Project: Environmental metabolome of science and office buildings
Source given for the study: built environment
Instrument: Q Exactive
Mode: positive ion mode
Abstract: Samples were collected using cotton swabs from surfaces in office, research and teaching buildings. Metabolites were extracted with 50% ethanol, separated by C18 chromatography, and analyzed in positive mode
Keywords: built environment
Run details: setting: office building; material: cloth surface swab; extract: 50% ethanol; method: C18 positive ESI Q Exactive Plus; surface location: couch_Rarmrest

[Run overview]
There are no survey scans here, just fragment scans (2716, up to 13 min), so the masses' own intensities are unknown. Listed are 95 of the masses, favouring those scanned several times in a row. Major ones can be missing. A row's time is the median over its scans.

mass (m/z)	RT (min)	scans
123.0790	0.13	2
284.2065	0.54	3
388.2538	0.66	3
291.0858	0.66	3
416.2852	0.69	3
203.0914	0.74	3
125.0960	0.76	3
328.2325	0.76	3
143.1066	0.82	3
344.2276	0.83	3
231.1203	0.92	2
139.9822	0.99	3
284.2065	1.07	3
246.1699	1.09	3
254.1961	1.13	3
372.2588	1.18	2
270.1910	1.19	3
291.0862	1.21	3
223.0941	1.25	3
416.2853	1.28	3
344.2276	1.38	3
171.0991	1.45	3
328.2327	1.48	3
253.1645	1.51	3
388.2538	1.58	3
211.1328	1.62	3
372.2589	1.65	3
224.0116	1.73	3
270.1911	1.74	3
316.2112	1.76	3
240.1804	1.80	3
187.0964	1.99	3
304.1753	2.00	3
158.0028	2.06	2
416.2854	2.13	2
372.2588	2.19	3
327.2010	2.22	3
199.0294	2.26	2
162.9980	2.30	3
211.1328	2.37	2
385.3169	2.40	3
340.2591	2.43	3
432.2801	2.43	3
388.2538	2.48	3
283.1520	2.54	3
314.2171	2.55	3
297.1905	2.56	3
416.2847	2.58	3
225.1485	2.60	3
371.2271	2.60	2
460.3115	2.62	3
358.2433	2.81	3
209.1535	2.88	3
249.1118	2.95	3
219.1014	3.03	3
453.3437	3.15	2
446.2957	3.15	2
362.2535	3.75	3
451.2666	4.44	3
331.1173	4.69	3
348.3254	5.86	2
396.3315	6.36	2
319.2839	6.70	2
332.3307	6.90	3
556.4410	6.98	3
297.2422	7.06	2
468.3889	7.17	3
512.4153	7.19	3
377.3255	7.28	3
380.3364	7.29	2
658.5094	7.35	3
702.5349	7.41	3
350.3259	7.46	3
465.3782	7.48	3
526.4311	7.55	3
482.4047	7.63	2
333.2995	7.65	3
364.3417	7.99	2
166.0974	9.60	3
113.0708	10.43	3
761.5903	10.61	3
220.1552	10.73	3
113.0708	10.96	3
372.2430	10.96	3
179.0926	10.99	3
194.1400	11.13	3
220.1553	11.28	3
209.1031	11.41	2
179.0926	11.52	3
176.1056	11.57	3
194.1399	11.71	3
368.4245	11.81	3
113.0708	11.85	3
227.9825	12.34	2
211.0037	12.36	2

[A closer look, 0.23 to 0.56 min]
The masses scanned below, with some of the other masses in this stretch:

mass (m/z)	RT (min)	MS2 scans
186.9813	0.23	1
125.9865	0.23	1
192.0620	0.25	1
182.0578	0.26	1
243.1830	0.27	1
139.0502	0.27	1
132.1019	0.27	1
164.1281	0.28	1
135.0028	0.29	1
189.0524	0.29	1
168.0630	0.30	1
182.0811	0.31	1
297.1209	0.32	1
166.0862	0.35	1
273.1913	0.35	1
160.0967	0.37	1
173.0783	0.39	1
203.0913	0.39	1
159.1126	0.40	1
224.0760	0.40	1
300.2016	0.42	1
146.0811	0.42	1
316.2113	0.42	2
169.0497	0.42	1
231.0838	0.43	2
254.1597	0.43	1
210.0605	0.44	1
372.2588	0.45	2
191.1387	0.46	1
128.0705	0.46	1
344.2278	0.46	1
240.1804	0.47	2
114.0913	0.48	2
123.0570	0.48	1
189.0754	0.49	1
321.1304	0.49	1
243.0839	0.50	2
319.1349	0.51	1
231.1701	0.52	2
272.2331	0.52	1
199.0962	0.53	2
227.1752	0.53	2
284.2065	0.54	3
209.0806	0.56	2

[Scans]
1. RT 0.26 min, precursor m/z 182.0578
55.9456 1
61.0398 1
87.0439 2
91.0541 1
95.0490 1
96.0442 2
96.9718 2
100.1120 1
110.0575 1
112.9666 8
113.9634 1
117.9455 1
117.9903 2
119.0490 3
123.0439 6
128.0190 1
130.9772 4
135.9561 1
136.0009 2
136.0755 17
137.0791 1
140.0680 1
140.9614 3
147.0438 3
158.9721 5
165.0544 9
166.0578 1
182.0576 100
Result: By mass alone: 123.0439 C7H7O2+, 96.0442 C5H6NO+, 87.0439 C4H7O2+.

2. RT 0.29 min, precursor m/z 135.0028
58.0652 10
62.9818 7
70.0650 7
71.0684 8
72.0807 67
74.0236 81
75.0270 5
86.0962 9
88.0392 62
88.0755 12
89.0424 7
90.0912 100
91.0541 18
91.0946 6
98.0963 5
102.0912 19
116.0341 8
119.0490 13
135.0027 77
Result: Unknown.

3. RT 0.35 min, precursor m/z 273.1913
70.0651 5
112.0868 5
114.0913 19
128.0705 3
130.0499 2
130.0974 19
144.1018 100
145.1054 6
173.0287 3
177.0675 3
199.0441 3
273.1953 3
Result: The ion is C12H25N4O3+. Class: Carboxylic acids and derivatives.
Peaks:
70.0651 C4H8N+
112.0868 C5H10N3+
114.0913 C6H12NO+
130.0974 C5H12N3O+
144.1018 C7H14NO2+

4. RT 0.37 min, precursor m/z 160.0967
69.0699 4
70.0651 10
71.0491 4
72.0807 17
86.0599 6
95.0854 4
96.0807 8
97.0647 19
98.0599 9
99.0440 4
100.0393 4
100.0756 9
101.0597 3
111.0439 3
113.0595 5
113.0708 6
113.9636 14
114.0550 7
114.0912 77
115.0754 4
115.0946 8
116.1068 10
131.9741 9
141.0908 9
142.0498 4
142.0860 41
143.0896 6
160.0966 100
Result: C7H14NO3+; most likely C7H13NO3 as [M+H]+. No structure assigned.
Peaks:
69.0699 C5H9+
70.0651 C4H8N+
71.0491 C4H7O+
72.0807 C4H10N+
86.0599 C4H8NO+
96.0807 C6H10N+
97.0647 C6H9O+
98.0599 C5H8NO+
99.0440 C5H7O2+
100.0393 C4H6NO2+
100.0756 C5H10NO+
111.0439 C6H7O2+
113.0595 C6H9O2+
114.0550 C5H8NO2+
114.0912 C6H12NO+
115.0754 C6H11O2+
116.1068 C6H14NO+
142.0860 C7H12NO2+
160.0966 C7H14NO3+ (precursor)
Possible structures for C7H13NO3 [M+H]+ (probability):
2-amino-3-methyl-5-oxohexanoic acid, CC(=O)CC(C)C(N)C(=O)O 16%
2-amino-7-oxoheptanoic acid, NC(CCCCC=O)C(=O)O 6%
not listed 78%

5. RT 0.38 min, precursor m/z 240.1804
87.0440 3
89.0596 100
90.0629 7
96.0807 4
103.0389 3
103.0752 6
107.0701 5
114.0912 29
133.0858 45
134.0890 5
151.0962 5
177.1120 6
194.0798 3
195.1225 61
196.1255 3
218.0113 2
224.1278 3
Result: The ion is C10H26NO5+. Class: Organooxygen compounds.
Peaks:
89.0596 C4H9O2+
103.0752 C5H11O2+
107.0701 C4H11O3+
151.0962 C6H15O4+
177.1120 C8H17O4+
195.1225 C8H19O5+

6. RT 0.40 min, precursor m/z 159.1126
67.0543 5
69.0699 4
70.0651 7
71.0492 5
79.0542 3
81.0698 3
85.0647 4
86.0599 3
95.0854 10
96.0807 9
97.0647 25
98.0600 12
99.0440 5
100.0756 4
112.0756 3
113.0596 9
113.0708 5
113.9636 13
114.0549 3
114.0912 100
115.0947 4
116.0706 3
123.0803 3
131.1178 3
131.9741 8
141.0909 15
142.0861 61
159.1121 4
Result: The ion is C7H15N2O2+.
Peaks:
67.0543 C5H7+
69.0699 C5H9+
70.0651 C4H8N+
71.0492 C4H7O+
85.0647 C5H9O+
96.0807 C6H10N+
97.0647 C6H9O+
98.0600 C5H8NO+
99.0440 C5H7O2+
113.0596 C6H9O2+
113.0708 C5H9N2O+
114.0912 C6H12NO+
142.0861 C7H12NO2+
159.1121 C7H15N2O2+ (precursor)

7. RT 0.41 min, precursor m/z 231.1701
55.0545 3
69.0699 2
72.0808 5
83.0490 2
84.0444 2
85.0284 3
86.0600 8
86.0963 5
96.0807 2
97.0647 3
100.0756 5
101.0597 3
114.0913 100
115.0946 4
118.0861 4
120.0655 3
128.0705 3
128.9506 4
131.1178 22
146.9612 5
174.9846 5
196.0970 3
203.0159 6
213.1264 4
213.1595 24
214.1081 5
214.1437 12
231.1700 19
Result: The ion is C11H23N2O3+.
Peaks:
72.0808 C4H10N+
86.0600 C4H8NO+
86.0963 C5H12N+
100.0756 C5H10NO+
114.0913 C6H12NO+
118.0861 C5H12NO2+
131.1178 C6H15N2O+
213.1595 C11H21N2O2+
214.1437 C11H20NO3+
231.1700 C11H23N2O3+ (precursor)
Possible structures for C11H22N2O3 [M+H]+ (probability):
6-(5-hydroxypentanoylamino)hexanamide, NC(=O)CCCCCNC(=O)CCCCO 24%
not listed 76%

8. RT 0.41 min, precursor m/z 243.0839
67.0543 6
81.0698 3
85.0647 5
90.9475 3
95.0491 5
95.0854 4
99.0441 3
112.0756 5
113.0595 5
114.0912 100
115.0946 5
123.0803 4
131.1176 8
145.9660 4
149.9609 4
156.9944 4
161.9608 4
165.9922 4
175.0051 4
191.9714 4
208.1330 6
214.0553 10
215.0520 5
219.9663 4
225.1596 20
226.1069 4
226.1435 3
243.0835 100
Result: By mass alone: 113.0595 C6H9O2+, 67.0543 C5H7+.

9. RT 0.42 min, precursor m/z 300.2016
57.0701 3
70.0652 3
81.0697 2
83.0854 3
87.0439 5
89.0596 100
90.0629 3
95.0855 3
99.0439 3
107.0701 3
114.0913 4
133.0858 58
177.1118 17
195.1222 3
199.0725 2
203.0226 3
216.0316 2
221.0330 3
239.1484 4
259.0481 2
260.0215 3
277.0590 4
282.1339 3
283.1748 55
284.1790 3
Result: Best structure, with high confidence: Hexaethylene glycol, OCCOCCOCCOCCOCCOCCO (C12H26O7, [M+NH4]+). Class: Organooxygen compounds.
Peaks:
87.0439 C4H7O2+
89.0596 C4H9O2+ from *CCOCCO
133.0858 C6H13O3+ from *CCOCCOCCO
239.1484 C10H23O6+ from *OCCOCCOCCOCCOCCO
283.1748 C12H27O7+
Possible structures for C12H26O7 [M+NH4]+ (probability):
Hexaethylene glycol, OCCOCCOCCOCCOCCOCCO 92%
not listed 8%

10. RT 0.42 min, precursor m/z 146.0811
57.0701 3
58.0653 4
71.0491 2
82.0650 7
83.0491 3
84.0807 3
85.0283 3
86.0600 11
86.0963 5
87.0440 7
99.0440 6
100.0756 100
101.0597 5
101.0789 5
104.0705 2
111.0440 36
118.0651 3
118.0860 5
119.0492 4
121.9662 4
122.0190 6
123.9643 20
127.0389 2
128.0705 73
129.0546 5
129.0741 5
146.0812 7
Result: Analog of adipic acid (O=C(O)CCCCC(=O)O); mass difference -0.9840, +HN -O. That gives C6H11NO3 ([M+H]+). The formula is firmer than the structure.
Peaks:
58.0653 C3H8N+
82.0650 C5H8N+
83.0491 C5H7O+
85.0283 C4H5O2+
86.0600 C4H8NO+
100.0756 C5H10NO+
101.0597 C5H9O2+
104.0705 C4H10NO2+
111.0440 C6H7O2+
128.0705 C6H10NO2+
129.0546 C6H9O3+
146.0812 C6H12NO3+ (precursor)

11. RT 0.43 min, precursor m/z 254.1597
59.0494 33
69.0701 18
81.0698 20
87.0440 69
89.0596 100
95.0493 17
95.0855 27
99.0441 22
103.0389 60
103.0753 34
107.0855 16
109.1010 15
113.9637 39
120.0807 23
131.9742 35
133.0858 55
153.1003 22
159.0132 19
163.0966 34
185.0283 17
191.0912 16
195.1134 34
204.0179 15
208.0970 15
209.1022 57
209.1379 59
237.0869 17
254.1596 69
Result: Tentative composition C10H24NO6+.
Peaks:
59.0494 C3H7O+
69.0701 C5H9+
81.0698 C6H9+
87.0440 C4H7O2+
89.0596 C4H9O2+
95.0493 C6H7O+
95.0855 C7H11+
99.0441 C5H7O2+
103.0389 C4H7O3+
103.0753 C5H11O2+
107.0855 C8H11+
109.1010 C8H13+
133.0858 C6H13O3+
163.0966 C7H15O4+
191.0912 C8H15O5+
209.1022 C8H17O6+
209.1379 C9H21O5+
254.1596 C10H24NO6+ (precursor)

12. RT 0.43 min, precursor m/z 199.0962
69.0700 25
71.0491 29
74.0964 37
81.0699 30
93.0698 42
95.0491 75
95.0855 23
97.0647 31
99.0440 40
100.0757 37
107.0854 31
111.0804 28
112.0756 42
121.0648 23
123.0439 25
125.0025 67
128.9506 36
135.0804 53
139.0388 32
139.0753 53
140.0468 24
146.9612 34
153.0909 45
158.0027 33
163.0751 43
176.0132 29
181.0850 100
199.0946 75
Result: Precursor loses H2O to 181.0850, CH2O2 to 153.0909, C2H4O2 to 139.0753, CH2O2 + H2O to 135.0804. By mass alone: 139.0388 C7H7O3+, 135.0804 C9H11O+, 123.0439 C7H7O2+, 121.0648 C8H9O+, 111.0804 C7H11O+, 107.0854 C8H11+, 99.0440 C5H7O2+, 97.0647 C6H9O+, 95.0855 C7H11+, 95.0491 C6H7O+, 93.0698 C7H9+, 81.0699 C6H9+, 71.0491 C4H7O+, 69.0700 C5H9+.

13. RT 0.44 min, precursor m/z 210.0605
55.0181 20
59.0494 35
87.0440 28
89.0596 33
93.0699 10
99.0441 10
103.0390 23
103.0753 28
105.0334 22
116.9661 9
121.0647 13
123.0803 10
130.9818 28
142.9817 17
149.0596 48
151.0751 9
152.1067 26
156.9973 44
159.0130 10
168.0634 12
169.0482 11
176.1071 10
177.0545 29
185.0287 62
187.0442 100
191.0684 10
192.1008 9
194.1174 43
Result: C6H12NO7+; most likely C6H8O7 as [M+NH4]+. No structure assigned. Much of the strong signal is not assigned to this ion.

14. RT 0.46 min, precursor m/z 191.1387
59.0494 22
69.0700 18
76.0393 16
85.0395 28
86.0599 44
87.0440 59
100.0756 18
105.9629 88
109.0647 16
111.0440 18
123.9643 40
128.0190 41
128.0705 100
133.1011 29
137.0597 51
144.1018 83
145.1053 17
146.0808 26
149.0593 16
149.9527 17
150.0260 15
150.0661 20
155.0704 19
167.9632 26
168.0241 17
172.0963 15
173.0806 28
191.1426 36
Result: Tentative composition C8H19N2O3+.

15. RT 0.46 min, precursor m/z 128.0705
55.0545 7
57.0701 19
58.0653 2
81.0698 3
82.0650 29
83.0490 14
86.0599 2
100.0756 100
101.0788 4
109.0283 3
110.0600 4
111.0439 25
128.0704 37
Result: Appears at about the same time as scan 10, and together they fit one molecule, C6H11NO3, as [M+H]+ there and [M+H-H2O]+ here. So this ion is probably C6H10NO2+.
Peaks:
58.0653 C3H8N+
82.0650 C5H8N+
83.0490 C5H7O+
86.0599 C4H8NO+
100.0756 C5H10NO+
110.0600 C6H8NO+
111.0439 C6H7O2+
128.0704 C6H10NO2+ (precursor)

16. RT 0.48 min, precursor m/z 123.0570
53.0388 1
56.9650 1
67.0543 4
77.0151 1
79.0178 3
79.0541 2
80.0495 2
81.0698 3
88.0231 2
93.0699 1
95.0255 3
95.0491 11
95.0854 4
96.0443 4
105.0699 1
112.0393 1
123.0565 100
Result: Precursor loses C2H4 to 95.0255. By mass alone: 96.0443 C5H6NO+, 95.0491 C6H7O+, 80.0495 C5H6N+, 79.0541 C6H7+, 79.0178 C5H3O+, 67.0543 C5H7+, 53.0388 C4H5+.

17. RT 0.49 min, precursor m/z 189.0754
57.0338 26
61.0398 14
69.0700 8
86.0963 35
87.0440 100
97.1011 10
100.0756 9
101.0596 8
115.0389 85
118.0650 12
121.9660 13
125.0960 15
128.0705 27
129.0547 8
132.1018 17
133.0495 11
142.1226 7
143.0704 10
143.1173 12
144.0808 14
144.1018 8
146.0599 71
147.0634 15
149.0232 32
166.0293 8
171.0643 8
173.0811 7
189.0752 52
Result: Precursor loses C5H8O4 to 57.0338. By mass alone: 143.0704 C7H11O3+, 133.0495 C5H9O4+, 129.0547 C6H9O3+, 128.0705 C6H10NO2+, 118.0650 C8H8N+, 115.0389 C5H7O3+, 101.0596 C5H9O2+, 87.0440 C4H7O2+, 69.0700 C5H9+, 57.0338 C3H5O+.

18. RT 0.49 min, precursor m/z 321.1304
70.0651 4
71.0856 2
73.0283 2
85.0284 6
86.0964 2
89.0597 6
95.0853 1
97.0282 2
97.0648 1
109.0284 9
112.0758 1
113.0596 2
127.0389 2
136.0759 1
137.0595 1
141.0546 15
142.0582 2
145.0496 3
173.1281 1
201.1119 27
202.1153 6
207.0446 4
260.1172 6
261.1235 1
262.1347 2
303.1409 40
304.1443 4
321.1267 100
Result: Elutes with scan 9, and the two masses fit one molecule, C12H26O7, as [M+NH4]+ there and [M+K]+ here. Going by this scan only: By mass alone: 145.0496 C6H9O4+, 141.0546 C7H9O3+, 109.0284 C6H5O2+, 89.0597 C4H9O2+, 85.0284 C4H5O2+, 70.0651 C4H8N+.

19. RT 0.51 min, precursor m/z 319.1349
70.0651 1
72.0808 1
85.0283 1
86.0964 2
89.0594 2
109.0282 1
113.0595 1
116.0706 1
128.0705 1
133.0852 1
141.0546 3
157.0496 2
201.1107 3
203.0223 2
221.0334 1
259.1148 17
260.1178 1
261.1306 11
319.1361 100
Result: Precursor loses C2H4O2 to 259.1148. By mass alone: 141.0546 C7H9O3+, 113.0595 C6H9O2+, 109.0282 C6H5O2+, 89.0594 C4H9O2+, 86.0964 C5H12N+, 85.0283 C4H5O2+, 72.0808 C4H10N+, 70.0651 C4H8N+.

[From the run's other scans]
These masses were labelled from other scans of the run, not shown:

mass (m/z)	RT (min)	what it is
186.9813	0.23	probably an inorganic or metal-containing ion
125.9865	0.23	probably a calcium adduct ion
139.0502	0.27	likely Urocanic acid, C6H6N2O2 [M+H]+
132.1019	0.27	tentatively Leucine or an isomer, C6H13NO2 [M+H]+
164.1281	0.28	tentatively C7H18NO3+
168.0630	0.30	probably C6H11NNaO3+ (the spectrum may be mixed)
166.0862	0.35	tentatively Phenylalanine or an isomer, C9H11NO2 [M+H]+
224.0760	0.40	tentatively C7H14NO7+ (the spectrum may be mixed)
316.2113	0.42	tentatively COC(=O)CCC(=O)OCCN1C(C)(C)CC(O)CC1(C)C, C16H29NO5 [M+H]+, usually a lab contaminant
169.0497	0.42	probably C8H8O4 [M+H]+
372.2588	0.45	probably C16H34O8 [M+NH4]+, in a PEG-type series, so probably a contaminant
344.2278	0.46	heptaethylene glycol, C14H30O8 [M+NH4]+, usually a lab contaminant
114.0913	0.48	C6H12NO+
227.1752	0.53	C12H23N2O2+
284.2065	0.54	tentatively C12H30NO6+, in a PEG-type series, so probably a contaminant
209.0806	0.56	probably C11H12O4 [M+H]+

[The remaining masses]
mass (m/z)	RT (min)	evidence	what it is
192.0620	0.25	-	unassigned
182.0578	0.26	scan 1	unassigned
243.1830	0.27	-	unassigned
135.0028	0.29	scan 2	unassigned
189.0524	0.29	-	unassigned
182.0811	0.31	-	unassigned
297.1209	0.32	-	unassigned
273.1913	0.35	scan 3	C12H25N4O3+
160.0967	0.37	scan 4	probably C7H13NO3 [M+H]+
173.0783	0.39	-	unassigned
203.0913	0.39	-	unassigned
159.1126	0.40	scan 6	C7H15N2O2+
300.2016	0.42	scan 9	Hexaethylene glycol, C12H26O7 [M+NH4]+, usually a lab contaminant
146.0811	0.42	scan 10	probably C6H11NO3 [M+H]+
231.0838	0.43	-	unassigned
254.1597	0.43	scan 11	tentatively C10H24NO6+
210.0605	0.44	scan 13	probably C6H8O7 [M+NH4]+ (the spectrum may be mixed)
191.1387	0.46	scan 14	tentatively C8H19N2O3+
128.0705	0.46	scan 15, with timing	probably [M+H-H2O]+ of the molecule that gives 146.0811 (C6H11NO3)
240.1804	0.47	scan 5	C10H26NO5+, in a PEG-type series, so probably a contaminant
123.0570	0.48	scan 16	unassigned
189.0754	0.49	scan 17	unassigned
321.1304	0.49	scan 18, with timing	probably [M+K]+ of the molecule that gives 300.2016 (Hexaethylene glycol), usually a lab contaminant
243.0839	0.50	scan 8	unassigned
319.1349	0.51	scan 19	unassigned
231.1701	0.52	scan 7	C11H23N2O3+
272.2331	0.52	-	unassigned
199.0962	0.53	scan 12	unassigned

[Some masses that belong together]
- At 0.42 min, 2 masses probably come from one molecule, Hexaethylene glycol (C12H26O7), usually a lab contaminant: 300.2016 [M+NH4]+ and 321.1304 [M+K]+.
- At 0.42 min, 2 masses probably come from one molecule, C6H11NO3: 146.0811 [M+H]+ and 128.0705 [M+H-H2O]+.